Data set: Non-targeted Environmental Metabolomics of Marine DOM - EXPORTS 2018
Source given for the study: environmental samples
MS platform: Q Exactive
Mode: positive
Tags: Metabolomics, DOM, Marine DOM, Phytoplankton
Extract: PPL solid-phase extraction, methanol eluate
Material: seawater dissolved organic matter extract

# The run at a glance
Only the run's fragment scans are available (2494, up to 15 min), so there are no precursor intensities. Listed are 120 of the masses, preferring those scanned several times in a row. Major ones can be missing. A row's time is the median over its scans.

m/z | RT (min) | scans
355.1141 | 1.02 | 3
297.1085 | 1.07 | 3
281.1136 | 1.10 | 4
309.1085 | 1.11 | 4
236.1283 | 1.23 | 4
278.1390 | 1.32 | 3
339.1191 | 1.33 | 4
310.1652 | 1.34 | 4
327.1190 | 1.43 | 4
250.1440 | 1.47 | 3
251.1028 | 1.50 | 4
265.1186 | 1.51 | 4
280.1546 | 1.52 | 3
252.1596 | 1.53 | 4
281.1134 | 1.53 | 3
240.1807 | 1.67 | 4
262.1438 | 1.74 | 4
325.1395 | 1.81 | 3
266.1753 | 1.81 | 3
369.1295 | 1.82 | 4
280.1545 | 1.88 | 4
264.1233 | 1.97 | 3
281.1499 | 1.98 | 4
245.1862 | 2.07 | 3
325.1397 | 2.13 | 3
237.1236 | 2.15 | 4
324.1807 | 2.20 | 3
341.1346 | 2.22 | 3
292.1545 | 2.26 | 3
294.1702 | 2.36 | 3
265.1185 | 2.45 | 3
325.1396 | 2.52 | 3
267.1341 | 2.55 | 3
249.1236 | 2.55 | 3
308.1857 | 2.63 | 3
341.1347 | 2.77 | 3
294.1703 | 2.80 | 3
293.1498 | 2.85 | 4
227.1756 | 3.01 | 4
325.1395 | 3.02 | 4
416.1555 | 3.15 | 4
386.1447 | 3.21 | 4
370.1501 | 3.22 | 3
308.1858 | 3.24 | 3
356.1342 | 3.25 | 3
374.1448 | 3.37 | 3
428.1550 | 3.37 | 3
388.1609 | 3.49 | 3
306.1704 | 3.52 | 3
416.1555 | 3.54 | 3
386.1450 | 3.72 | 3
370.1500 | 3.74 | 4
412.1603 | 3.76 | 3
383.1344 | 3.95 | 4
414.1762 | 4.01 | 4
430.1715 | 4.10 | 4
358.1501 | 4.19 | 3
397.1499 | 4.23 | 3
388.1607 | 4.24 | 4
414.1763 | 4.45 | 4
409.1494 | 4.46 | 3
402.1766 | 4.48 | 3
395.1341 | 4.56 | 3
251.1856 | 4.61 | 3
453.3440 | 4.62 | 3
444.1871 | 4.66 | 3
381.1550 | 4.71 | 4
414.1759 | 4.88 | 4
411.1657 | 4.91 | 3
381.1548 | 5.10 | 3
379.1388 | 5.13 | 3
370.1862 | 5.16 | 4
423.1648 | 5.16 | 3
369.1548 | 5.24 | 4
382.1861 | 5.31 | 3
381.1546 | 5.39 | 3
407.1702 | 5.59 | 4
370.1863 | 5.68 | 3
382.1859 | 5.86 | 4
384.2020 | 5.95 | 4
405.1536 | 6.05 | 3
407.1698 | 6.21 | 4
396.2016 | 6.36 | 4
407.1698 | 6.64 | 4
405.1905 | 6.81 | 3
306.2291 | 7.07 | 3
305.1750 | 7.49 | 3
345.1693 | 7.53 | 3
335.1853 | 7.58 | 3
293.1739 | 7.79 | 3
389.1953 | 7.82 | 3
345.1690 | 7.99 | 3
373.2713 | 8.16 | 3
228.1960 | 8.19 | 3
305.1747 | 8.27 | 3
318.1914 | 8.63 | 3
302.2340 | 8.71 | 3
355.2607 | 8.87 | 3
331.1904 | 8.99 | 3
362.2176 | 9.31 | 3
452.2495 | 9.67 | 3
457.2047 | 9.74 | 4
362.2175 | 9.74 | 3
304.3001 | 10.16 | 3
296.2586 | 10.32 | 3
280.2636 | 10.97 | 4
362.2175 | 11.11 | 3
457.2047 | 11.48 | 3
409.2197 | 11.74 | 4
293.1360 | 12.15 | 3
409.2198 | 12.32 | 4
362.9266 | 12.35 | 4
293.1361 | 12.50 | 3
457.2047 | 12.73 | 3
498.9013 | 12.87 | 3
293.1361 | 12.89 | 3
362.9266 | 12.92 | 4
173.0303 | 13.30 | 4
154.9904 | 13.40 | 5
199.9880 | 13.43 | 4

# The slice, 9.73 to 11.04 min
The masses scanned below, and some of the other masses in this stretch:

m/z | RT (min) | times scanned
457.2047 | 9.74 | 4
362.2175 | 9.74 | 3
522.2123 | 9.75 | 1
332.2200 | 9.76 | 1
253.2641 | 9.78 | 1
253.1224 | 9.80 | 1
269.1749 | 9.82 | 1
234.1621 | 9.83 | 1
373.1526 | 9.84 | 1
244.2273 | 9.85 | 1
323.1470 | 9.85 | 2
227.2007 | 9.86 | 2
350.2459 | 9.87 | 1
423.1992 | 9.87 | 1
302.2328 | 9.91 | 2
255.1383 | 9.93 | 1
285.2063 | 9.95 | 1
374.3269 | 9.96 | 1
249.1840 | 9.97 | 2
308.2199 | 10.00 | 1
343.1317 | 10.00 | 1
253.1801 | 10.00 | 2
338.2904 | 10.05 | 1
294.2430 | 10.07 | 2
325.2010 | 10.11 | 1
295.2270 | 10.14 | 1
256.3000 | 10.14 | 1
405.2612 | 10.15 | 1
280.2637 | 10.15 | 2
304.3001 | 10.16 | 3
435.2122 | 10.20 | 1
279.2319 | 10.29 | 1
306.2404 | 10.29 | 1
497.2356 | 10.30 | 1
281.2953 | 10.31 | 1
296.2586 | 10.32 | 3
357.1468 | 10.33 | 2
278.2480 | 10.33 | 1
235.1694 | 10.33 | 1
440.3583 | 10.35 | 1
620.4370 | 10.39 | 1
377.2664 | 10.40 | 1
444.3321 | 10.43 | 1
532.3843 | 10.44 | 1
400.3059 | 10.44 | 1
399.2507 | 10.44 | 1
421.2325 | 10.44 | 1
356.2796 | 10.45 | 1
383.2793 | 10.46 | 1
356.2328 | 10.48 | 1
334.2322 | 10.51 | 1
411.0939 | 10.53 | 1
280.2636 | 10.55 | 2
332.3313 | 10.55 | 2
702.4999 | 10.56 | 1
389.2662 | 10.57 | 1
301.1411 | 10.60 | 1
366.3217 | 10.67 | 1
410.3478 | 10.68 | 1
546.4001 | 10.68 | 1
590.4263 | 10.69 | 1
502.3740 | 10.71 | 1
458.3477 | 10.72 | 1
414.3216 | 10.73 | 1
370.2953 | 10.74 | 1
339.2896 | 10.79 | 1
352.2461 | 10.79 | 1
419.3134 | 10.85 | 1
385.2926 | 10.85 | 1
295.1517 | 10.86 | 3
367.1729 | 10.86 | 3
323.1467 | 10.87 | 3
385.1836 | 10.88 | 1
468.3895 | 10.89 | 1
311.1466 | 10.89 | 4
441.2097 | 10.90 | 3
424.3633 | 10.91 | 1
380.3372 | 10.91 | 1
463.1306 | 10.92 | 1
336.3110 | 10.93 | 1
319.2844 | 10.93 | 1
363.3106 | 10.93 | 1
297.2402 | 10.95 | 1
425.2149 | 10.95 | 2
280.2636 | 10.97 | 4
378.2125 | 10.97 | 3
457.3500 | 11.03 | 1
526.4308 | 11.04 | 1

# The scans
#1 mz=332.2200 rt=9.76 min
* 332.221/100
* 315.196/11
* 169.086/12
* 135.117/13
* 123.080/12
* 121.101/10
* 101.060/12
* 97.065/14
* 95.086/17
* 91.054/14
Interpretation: The ion is C18H31NNaO3+. This ion alone may not settle the call. Confidence 0.93.
Annotated peaks:
91.054: C7H7+
95.086: C7H11+
97.065: C6H9O+
101.060: C5H9O2+
121.101: C9H13+
135.117: C10H15+
169.086: C9H13O3+
332.221: C18H31NNaO3+ (precursor)

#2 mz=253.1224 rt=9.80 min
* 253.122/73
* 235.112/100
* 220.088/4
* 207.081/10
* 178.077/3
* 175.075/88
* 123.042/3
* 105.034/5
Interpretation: C17H17O2+; most likely C17H16O2 as [M+H]+. No structure assigned. Confidence 0.99.
Annotated peaks:
105.034: C7H5O+
175.075: C11H11O2+ (C6H6 lost)
207.081: C15H11O+ (C2H6O lost)
235.112: C17H15O+ (H2O lost)
253.122: C17H17O2+ (precursor)

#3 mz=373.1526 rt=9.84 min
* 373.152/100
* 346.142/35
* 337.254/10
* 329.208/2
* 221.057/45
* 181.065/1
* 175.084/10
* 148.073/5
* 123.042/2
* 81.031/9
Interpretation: C21H22N2NaO3+; most likely C21H22N2O3 as [M+Na]+. No structure assigned. Confidence 0.98. Class: Benzene and substituted derivatives.
Annotated peaks:
81.031: C3H6NaO+
148.073: C7H11NNaO+
175.084: C8H12N2NaO+
221.057: C13H10NaO2+
346.142: C20H21NNaO3+ (HCN lost)
373.152: C21H22N2NaO3+ (precursor)

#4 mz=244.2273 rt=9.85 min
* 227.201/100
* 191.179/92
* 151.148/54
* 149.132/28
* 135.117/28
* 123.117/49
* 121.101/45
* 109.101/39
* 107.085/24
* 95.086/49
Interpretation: The ion is C14H30NO2+. Confidence 1.00.
Annotated peaks:
95.086: C7H11+
107.085: C8H11+
109.101: C8H13+
121.101: C9H13+
123.117: C9H15+
149.132: C11H17+
151.148: C11H19+
191.179: C14H23+ (2 H2O + NH3 lost)
227.201: C14H27O2+ (NH3 lost)

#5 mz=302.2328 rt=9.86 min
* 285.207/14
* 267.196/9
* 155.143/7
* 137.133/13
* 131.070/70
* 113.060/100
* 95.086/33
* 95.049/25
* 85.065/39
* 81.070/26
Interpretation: The ion is C16H32NO4+. Confidence 1.00.
Annotated peaks:
81.070: C6H9+
85.065: C5H9O+
95.049: C6H7O+
95.086: C7H11+
113.060: C6H9O2+
131.070: C6H11O3+
137.133: C10H17+
155.143: C10H19O+
267.196: C16H27O3+ (H2O + NH3 lost)
285.207: C16H29O4+ (NH3 lost)

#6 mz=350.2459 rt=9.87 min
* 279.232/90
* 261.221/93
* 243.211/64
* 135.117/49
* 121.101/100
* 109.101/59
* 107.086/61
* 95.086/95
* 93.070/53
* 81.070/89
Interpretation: By mass alone: 135.117 C10H15+, 121.101 C9H13+, 109.101 C8H13+, 107.086 C8H11+, 95.086 C7H11+, 93.070 C7H9+, 81.070 C6H9+.

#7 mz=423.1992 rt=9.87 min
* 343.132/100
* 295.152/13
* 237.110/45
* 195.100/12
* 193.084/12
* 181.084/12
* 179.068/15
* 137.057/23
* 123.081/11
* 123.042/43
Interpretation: C20H32NaO8+; most likely C20H32O8 as [M+Na]+. No structure assigned. Confidence 0.83.
Annotated peaks:
123.042: C5H8NaO2+
137.057: C6H10NaO2+
179.068: C8H12NaO3+
181.084: C8H14NaO3+
193.084: C9H14NaO3+
195.100: C9H16NaO3+
237.110: C11H18NaO4+
295.152: C14H24NaO5+

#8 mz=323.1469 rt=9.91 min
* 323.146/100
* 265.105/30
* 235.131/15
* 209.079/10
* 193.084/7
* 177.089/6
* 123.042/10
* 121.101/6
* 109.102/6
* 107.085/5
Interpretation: C15H24NaO6+; most likely C15H24O6 as [M+Na]+. No structure assigned. Confidence 0.98.
Annotated peaks:
107.085: C8H11+
109.102: C8H13+
121.101: C9H13+
123.042: C5H8NaO2+
177.089: C9H14NaO2+
193.084: C9H14NaO3+
209.079: C9H14NaO4+
235.131: C12H20NaO3+ (C3H4O3 lost)
265.105: C12H18NaO5+ (C3H6O lost)
323.146: C15H24NaO6+ (precursor)

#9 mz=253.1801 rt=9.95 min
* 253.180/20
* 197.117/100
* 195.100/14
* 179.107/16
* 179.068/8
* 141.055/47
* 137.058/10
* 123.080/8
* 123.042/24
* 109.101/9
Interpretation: C15H25O3+; most likely C15H24O3 as [M+H]+. No structure assigned. Confidence 0.93.
Annotated peaks:
109.101: C8H13+
141.055: C7H9O3+
179.107: C11H15O2+ (C4H10O lost)
197.117: C11H17O3+ (C4H8 lost)
253.180: C15H25O3+ (precursor)

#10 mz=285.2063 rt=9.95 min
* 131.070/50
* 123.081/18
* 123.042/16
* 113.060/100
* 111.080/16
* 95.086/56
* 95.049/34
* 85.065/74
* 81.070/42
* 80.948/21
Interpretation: The ion is C16H29O4+. Confidence 0.99.
Annotated peaks:
81.070: C6H9+
85.065: C5H9O+
95.049: C6H7O+
95.086: C7H11+
111.080: C7H11O+
113.060: C6H9O2+
131.070: C6H11O3+

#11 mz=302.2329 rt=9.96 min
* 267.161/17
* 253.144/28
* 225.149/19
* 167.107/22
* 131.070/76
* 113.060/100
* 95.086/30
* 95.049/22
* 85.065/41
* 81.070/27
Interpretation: C16H32NO4+; most likely C16H28O4 as [M+NH4]+. No structure assigned. Confidence 0.96.
Annotated peaks:
81.070: C6H9+
85.065: C5H9O+
95.049: C6H7O+
95.086: C7H11+
113.060: C6H9O2+
131.070: C6H11O3+
225.149: C13H21O3+

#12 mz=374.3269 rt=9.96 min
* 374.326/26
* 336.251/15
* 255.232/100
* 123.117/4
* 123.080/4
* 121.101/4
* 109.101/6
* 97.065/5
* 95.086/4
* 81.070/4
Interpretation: Candidate ion formulas, none certain: C21H44NO4+, score 0.76. If right, neutral C21H40O4, [M+NH4]+. Under C21H44NO4+: assigned product ions: 255.232 C16H31O2+, 109.101 C8H13+, 97.065 C6H9O+, 81.070 C6H9+.

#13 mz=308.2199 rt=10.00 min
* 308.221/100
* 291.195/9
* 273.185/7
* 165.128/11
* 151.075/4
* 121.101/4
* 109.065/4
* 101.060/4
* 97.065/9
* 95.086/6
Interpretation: The ion is C16H31NNaO3+. This ion alone may not settle the call. Confidence 0.95.
Annotated peaks:
95.086: C7H11+
97.065: C6H9O+
101.060: C5H9O2+
109.065: C7H9O+
121.101: C9H13+
151.075: C9H11O2+
165.128: C11H17O+
308.221: C16H31NNaO3+ (precursor)

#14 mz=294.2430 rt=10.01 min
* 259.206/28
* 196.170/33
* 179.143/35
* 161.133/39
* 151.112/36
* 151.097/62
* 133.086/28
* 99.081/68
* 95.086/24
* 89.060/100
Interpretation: The ion is C18H32NO2+. Confidence 0.91.
Annotated peaks:
95.086: C7H11+
99.081: C6H11O+
151.112: C10H15O+
161.133: C12H17+
179.143: C12H19O+
196.170: C12H22NO+ (C6H10O lost)
259.206: C18H27O+ (H2O + NH3 lost)

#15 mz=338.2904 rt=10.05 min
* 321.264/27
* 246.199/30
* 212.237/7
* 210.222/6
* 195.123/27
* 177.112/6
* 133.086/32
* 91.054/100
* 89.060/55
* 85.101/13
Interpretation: C17H40NO5+; most likely C17H36O5 as [M+NH4]+. No structure assigned. Confidence 0.96. Class: Organooxygen compounds.
Candidates for C17H36O5 [M+NH4]+, with the chance of each:
2-[2-[2-(2-nonoxyethoxy)ethoxy]ethoxy]ethanol, CCCCCCCCCOCCOCCOCCOCCO: 0.41
2-[2-[2-[2-(7-methyloctoxy)ethoxy]ethoxy]ethoxy]ethanol, CC(C)CCCCCCOCCOCCOCCOCCO: 0.03
other: 0.56
Annotated peaks:
85.101: C6H13+
91.054: C7H7+
195.123: C8H19O5+
210.222: C14H28N+
212.237: C14H30N+
321.264: C17H37O5+ (NH3 lost)

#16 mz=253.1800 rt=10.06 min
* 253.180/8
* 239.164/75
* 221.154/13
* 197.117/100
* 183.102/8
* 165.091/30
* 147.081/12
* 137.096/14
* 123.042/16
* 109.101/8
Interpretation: The ion is C15H25O3+. Confidence 1.00.
Annotated peaks:
109.101: C8H13+
137.096: C9H13O+
165.091: C10H13O2+ (C5H12O lost)
183.102: C10H15O3+ (C5H10 lost)
197.117: C11H17O3+ (C4H8 lost)
221.154: C14H21O2+ (CH4O lost)
239.164: C14H23O3+ (CH2 lost)
253.180: C15H25O3+ (precursor)

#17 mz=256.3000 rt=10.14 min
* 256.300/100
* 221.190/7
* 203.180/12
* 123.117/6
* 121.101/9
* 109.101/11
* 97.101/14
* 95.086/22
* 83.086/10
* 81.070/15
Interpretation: Best ion formula, uncertain: C17H38N+. This spectrum alone may not be enough to confirm it.

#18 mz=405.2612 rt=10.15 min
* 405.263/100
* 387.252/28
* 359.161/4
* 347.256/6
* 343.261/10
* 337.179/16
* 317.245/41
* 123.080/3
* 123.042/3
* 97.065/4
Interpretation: C22H38NaO5+; most likely C22H38O5 as [M+Na]+. No structure assigned. Confidence 0.89.
Annotated peaks:
97.065: C6H9O+
123.042: C5H8NaO2+
317.245: C19H34NaO2+ (C3H4O3 lost)
343.261: C21H36NaO2+ (CH2O3 lost)
347.256: C20H36NaO3+ (C2H2O2 lost)
387.252: C22H36NaO4+ (H2O lost)
405.263: C22H38NaO5+ (precursor)

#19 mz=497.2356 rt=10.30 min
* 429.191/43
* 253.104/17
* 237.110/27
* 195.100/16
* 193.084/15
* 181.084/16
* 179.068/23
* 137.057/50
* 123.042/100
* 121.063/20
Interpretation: C23H38NaO10+; most likely C23H38O10 as [M+Na]+. No structure assigned. Confidence 0.90.
Annotated peaks:
121.063: C6H10NaO+
123.042: C5H8NaO2+
137.057: C6H10NaO2+
179.068: C8H12NaO3+
181.084: C8H14NaO3+
193.084: C9H14NaO3+
195.100: C9H16NaO3+
237.110: C11H18NaO4+
253.104: C11H18NaO5+

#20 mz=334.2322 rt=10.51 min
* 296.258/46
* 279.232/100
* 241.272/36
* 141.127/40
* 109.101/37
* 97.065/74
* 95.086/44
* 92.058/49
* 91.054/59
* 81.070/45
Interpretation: By mass alone: 141.127 C9H17O+, 109.101 C8H13+, 97.065 C6H9O+, 95.086 C7H11+, 91.054 C7H7+, 81.070 C6H9+. Commonly read as 91.054 (benzyl or tropylium), though other structures fit.

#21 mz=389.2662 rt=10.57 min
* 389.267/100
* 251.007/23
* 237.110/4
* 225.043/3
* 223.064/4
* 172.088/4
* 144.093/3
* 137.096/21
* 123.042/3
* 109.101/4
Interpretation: Best ion formula, uncertain: C24H37O4+.

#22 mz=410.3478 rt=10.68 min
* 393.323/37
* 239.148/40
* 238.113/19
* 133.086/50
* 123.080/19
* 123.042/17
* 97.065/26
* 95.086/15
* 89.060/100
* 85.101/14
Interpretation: C21H48NO6+; most likely C21H44O6 as [M+NH4]+. No structure assigned. Confidence 0.74. Class: Organooxygen compounds.
Candidates for C21H44O6 [M+NH4]+, with the chance of each:
2-[2-[2-[2-(2-undecoxyethoxy)ethoxy]ethoxy]ethoxy]ethanol, CCCCCCCCCCCOCCOCCOCCOCCOCCO: 0.38
other: 0.62
Annotated peaks:
85.101: C6H13+
95.086: C7H11+
97.065: C6H9O+
239.148: C10H23O6+

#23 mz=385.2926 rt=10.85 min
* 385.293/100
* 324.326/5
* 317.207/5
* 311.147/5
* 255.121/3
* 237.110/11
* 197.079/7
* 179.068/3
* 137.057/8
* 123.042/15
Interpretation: Tentatively 3,6,9,12-Tetraoxatetracosan-1-ol, CCCCCCCCCCCCOCCOCCOCCOCCO or a related isomer (C20H42O5, [M+Na]+). This ion alone may not settle the call. Confidence 0.63.

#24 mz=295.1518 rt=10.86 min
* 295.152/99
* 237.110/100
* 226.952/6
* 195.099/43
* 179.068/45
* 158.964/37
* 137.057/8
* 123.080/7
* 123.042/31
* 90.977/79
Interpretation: Best ion formula, uncertain: C14H24NaO5+. Confidence 0.58.
Annotated peaks:
123.042: C5H8NaO2+
137.057: C6H10NaO2+
179.068: C8H12NaO3+
195.099: C9H16NaO3+
237.110: C11H18NaO4+ (C3H6O lost)
295.152: C14H24NaO5+ (precursor)

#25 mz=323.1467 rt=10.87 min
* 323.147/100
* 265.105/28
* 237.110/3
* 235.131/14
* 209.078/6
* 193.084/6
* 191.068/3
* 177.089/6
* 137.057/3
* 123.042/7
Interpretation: C15H24NaO6+; most likely C15H24O6 as [M+Na]+. No structure assigned. Confidence 0.88.
Annotated peaks:
123.042: C5H8NaO2+
137.057: C6H10NaO2+
177.089: C9H14NaO2+
191.068: C9H12NaO3+
193.084: C9H14NaO3+
209.078: C9H14NaO4+
235.131: C12H20NaO3+ (C3H4O3 lost)
237.110: C11H18NaO4+ (C4H6O2 lost)
265.105: C12H18NaO5+ (C3H6O lost)
323.147: C15H24NaO6+ (precursor)

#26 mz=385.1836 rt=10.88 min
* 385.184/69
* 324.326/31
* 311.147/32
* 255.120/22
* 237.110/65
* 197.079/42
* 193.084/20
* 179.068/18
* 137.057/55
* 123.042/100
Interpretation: Best ion formula, uncertain: C17H30NaO8+. Confidence 0.62.
Annotated peaks:
123.042: C5H8NaO2+
137.057: C6H10NaO2+
179.068: C8H12NaO3+
193.084: C9H14NaO3+
197.079: C8H14NaO4+
237.110: C11H18NaO4+
255.120: C11H20NaO5+
311.147: C14H24NaO6+ (C3H6O2 lost)
385.184: C17H30NaO8+ (precursor)

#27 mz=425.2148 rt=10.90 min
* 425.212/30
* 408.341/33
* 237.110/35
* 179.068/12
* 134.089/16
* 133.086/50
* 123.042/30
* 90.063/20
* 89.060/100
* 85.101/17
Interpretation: C20H34NaO8+; most likely C20H34O8 as [M+Na]+. No structure assigned. Confidence 0.88.
Annotated peaks:
85.101: C6H13+
89.060: C4H9O2+
123.042: C5H8NaO2+
133.086: C6H13O3+
179.068: C8H12NaO3+
237.110: C11H18NaO4+
425.212: C20H34NaO8+ (precursor)

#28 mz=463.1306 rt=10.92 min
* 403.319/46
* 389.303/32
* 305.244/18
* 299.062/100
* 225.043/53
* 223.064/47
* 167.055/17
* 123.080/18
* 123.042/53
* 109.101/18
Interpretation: Likely siloxane background ion. Confidence 0.75.

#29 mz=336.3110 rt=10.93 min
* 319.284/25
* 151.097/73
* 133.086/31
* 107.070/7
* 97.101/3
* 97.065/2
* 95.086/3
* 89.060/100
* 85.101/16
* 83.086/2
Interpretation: [M+NH4]+ of C18H38O4; probably Triethylene Glycol Monododecyl Ether, CCCCCCCCCCCCOCCOCCOCCO or a near isomer. Confidence 0.72. Class: Organooxygen compounds.
Annotated peaks:
85.101: C6H13+
107.070: C4H11O3+
151.097: C6H15O4+
319.284: C18H39O4+ (NH3 lost)

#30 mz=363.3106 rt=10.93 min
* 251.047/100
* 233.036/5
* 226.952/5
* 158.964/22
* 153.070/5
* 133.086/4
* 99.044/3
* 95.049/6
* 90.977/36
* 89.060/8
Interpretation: Appears at about the same time as scan 23, and together they fit one molecule, C20H42O5, as [M+Na]+ there and [M+H]+ here. So this ion is probably C20H43O5+.

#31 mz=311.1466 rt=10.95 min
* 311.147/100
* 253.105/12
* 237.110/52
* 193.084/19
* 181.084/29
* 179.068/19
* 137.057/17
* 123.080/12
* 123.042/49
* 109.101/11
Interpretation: C14H24NaO6+; most likely C14H24O6 as [M+Na]+. No structure assigned. Confidence 0.86.
Annotated peaks:
109.101: C8H13+
123.042: C5H8NaO2+
137.057: C6H10NaO2+
179.068: C8H12NaO3+
181.084: C8H14NaO3+
193.084: C9H14NaO3+
237.110: C11H18NaO4+ (C3H6O2 lost)
253.105: C11H18NaO5+ (C3H6O lost)
311.147: C14H24NaO6+ (precursor)

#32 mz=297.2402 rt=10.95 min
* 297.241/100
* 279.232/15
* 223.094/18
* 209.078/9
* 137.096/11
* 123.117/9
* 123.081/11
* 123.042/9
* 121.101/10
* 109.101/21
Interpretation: Unassigned.

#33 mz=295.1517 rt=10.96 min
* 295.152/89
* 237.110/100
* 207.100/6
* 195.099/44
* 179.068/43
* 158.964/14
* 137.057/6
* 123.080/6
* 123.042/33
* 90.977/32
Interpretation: Best ion formula, uncertain: C14H24NaO5+. Confidence 0.58.
Annotated peaks:
123.042: C5H8NaO2+
137.057: C6H10NaO2+
179.068: C8H12NaO3+
195.099: C9H16NaO3+
207.100: C10H16NaO3+ (C4H8O2 lost)
237.110: C11H18NaO4+ (C3H6O lost)
295.152: C14H24NaO5+ (precursor)

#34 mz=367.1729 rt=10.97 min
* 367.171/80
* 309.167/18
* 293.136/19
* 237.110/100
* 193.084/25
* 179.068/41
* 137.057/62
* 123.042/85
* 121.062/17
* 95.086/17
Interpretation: C17H28NaO7+; most likely C17H28O7 as [M+Na]+. No structure assigned. Confidence 0.82.
Annotated peaks:
95.086: C7H11+
121.062: C6H10NaO+
123.042: C5H8NaO2+
137.057: C6H10NaO2+
179.068: C8H12NaO3+
193.084: C9H14NaO3+
237.110: C11H18NaO4+
293.136: C14H22NaO5+ (C3H6O2 lost)
309.167: C15H26NaO5+ (C2H2O2 lost)
367.171: C17H28NaO7+ (precursor)

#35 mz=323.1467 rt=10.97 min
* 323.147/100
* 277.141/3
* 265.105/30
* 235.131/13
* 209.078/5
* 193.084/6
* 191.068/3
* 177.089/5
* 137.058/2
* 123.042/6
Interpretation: C15H24NaO6+; most likely C15H24O6 as [M+Na]+. No structure assigned. Confidence 0.87.
Annotated peaks:
123.042: C5H8NaO2+
137.058: C6H10NaO2+
177.089: C9H14NaO2+
191.068: C9H12NaO3+
193.084: C9H14NaO3+
209.078: C9H14NaO4+
235.131: C12H20NaO3+ (C3H4O3 lost)
265.105: C12H18NaO5+ (C3H6O lost)
277.141: C14H22NaO4+ (CH2O2 lost)
323.147: C15H24NaO6+ (precursor)

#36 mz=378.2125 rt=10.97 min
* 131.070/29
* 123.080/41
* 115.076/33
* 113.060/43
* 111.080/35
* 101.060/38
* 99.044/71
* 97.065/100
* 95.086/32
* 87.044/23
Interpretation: C17H32NO8+; most likely C17H28O8 as [M+NH4]+. No structure assigned. Confidence 0.85.
Candidates for C17H28O8 [M+NH4]+, with the chance of each:
C(OCC(COCC1CO1)(COCC1CO1)COCC1CO1)C1CO1: 0.42
C=CCOOCC(COOCC=C)(COOCC=C)COOCC=C (in silico): 0.06
other: 0.52
Annotated peaks:
87.044: C4H7O2+
95.086: C7H11+
97.065: C6H9O+
99.044: C5H7O2+
101.060: C5H9O2+
111.080: C7H11O+
113.060: C6H9O2+
115.076: C6H11O2+
131.070: C6H11O3+

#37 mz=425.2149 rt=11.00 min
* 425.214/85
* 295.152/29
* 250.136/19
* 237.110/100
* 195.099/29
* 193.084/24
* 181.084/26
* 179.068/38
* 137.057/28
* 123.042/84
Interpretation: C20H34NaO8+; most likely C20H34O8 as [M+Na]+. No structure assigned. Confidence 0.90.
Annotated peaks:
123.042: C5H8NaO2+
137.057: C6H10NaO2+
179.068: C8H12NaO3+
181.084: C8H14NaO3+
193.084: C9H14NaO3+
195.099: C9H16NaO3+
237.110: C11H18NaO4+
295.152: C14H24NaO5+
425.214: C20H34NaO8+ (precursor)

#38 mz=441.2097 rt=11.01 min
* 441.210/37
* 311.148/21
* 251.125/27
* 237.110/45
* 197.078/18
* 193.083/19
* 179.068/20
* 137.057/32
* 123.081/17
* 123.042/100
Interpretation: C20H34NaO9+; most likely C20H34O9 as [M+Na]+. No structure assigned. Confidence 0.85.
Annotated peaks:
123.042: C5H8NaO2+
137.057: C6H10NaO2+
179.068: C8H12NaO3+
193.083: C9H14NaO3+
197.078: C8H14NaO4+
237.110: C11H18NaO4+
251.125: C12H20NaO4+
441.210: C20H34NaO9+ (precursor)

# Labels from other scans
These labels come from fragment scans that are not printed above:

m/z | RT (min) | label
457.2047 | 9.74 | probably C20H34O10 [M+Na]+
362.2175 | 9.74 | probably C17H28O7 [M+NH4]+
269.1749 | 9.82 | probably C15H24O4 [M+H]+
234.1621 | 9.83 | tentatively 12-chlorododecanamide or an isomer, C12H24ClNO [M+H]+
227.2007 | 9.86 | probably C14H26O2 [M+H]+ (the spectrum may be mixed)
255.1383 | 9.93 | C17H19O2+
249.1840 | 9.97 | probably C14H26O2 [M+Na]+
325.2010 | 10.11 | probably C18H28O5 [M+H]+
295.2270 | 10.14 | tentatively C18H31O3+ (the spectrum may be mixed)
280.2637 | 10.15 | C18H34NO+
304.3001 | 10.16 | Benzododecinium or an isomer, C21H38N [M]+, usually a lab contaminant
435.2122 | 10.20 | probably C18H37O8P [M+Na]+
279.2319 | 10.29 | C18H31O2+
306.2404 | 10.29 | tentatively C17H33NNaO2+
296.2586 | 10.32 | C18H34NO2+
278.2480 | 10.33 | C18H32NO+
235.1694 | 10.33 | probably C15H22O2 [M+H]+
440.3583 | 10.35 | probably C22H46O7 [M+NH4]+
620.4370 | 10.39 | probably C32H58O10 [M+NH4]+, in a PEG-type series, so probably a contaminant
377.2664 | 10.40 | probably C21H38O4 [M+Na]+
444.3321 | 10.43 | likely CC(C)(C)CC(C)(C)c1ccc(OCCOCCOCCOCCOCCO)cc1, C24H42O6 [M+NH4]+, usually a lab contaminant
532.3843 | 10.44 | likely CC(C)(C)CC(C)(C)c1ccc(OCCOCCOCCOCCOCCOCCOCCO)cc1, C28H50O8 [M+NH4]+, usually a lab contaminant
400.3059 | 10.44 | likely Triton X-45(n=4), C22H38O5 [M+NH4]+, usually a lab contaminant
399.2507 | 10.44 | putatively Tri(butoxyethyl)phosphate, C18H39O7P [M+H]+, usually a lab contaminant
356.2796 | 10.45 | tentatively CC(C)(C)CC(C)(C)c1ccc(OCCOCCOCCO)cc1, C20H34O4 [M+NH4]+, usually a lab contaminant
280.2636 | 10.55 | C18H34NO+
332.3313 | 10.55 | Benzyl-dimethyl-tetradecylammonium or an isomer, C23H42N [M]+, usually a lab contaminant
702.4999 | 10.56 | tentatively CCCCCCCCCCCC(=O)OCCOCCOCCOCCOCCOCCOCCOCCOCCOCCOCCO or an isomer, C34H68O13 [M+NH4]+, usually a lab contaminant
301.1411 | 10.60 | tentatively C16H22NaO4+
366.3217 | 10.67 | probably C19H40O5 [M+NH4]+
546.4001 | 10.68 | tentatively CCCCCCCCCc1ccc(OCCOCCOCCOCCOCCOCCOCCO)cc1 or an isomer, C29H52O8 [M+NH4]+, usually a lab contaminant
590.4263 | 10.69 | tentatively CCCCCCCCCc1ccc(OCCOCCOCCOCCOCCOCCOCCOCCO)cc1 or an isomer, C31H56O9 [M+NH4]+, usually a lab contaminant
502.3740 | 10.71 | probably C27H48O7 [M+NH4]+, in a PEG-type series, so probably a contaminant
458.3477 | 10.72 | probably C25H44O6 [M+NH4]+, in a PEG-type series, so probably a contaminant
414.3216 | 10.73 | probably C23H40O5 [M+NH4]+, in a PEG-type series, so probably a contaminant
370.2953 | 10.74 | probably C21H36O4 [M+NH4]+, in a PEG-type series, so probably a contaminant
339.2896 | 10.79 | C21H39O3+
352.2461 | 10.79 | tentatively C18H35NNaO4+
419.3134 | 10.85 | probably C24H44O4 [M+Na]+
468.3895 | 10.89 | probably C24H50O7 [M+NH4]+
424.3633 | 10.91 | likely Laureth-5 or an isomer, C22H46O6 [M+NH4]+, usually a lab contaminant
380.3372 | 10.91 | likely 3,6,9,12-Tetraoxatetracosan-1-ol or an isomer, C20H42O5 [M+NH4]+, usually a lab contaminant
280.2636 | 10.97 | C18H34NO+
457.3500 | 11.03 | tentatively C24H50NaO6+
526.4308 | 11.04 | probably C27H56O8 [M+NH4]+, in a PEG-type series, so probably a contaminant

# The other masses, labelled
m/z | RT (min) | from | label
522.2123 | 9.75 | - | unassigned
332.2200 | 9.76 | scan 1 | probably C18H31NNaO3+
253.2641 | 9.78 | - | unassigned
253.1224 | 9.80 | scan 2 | probably C17H16O2 [M+H]+
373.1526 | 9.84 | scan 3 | probably C21H22N2O3 [M+Na]+
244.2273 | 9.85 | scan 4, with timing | probably [M+NH4]+ of the molecule that gives 227.2007 (C14H26O2)
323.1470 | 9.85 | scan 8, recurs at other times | probably C15H24O6 [M+Na]+ (perhaps background, or a peak's tail)
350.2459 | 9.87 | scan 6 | unassigned
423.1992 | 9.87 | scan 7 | probably C20H32O8 [M+Na]+
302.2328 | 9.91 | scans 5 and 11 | probably C16H28O4 [M+NH4]+
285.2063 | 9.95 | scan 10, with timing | probably [M+H]+ of the molecule that gives 302.2328 (C16H28O4)
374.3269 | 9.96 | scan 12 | unassigned
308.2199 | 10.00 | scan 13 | probably C16H31NNaO3+
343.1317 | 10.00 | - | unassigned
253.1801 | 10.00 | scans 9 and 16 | probably C15H24O3 [M+H]+
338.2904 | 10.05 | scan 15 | probably C17H36O5 [M+NH4]+
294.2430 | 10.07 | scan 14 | C18H32NO2+
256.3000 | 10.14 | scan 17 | tentatively C17H38N+
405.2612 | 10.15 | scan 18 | probably C22H38O5 [M+Na]+
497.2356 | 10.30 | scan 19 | probably C23H38O10 [M+Na]+
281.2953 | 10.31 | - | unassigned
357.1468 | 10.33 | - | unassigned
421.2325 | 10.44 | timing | probably [M+Na]+ of the molecule that gives 399.2507 (putatively Tri(butoxyethyl)phosphate), usually a lab contaminant
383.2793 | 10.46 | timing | probably [M+H]+ of the molecule that gives 400.3059 (likely Triton X-45(n=4)), usually a lab contaminant
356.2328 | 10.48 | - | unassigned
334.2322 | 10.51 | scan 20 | unassigned
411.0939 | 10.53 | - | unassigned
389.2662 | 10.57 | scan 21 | tentatively C24H37O4+
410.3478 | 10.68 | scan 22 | probably C21H44O6 [M+NH4]+
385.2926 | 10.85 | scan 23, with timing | probably [M+Na]+ of the molecule that gives 380.3372 (likely 3,6,9,12-Tetraoxatetracosan-1-ol or an isomer), usually a lab contaminant
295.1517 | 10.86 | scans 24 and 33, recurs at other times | tentatively C14H24NaO5+ (perhaps background, or a peak's tail)
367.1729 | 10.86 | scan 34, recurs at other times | probably C17H28O7 [M+Na]+ (perhaps background, or a peak's tail)
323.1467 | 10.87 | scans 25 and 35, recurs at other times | probably C15H24O6 [M+Na]+ (perhaps background, or a peak's tail)
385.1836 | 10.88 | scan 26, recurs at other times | tentatively C17H30NaO8+ (perhaps background, or a peak's tail)
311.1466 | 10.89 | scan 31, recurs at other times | probably C14H24O6 [M+Na]+ (perhaps background, or a peak's tail)
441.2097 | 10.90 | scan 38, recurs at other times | probably C20H34O9 [M+Na]+ (perhaps background, or a peak's tail)
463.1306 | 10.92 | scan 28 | probably a siloxane background ion
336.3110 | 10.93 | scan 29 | likely Triethylene Glycol Monododecyl Ether or an isomer, C18H38O4 [M+NH4]+, usually a lab contaminant
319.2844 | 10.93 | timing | probably [M+H]+ of the molecule that gives 336.3110 (likely Triethylene Glycol Monododecyl Ether or an isomer), usually a lab contaminant
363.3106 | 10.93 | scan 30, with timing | probably [M+H]+ of the molecule that gives 380.3372 (likely 3,6,9,12-Tetraoxatetracosan-1-ol or an isomer), usually a lab contaminant
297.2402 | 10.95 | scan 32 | unassigned
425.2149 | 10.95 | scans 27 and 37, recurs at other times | probably C20H34O8 [M+Na]+ (perhaps background, or a peak's tail)
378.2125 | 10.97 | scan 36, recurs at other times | probably C17H28O8 [M+NH4]+ (perhaps background, or a peak's tail)

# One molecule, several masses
- At 9.86 min, 2 masses probably come from one molecule, C14H26O2: 227.2007 [M+H]+ and 244.2273 [M+NH4]+.
- At 9.91 min, 2 masses probably come from one molecule, C16H28O4: 302.2328 [M+NH4]+ and 285.2063 [M+H]+.
- At 10.44 min, 2 masses probably come from one molecule, likely Triton X-45(n=4) (C22H38O5), usually a lab contaminant: 400.3059 [M+NH4]+ and 383.2793 [M+H]+.
- At 10.44 min, 2 masses probably come from one molecule, putatively Tri(butoxyethyl)phosphate (C18H39O7P), usually a lab contaminant: 399.2507 [M+H]+ and 421.2325 [M+Na]+.
- At 10.91 min, 3 masses probably come from one molecule, likely 3,6,9,12-Tetraoxatetracosan-1-ol or an isomer (C20H42O5), usually a lab contaminant: 380.3372 [M+NH4]+, 363.3106 [M+H]+ and 385.2926 [M+Na]+.
- At 10.93 min, 2 masses probably come from one molecule, likely Triethylene Glycol Monododecyl Ether or an isomer (C18H38O4), usually a lab contaminant: 336.3110 [M+NH4]+ and 319.2844 [M+H]+.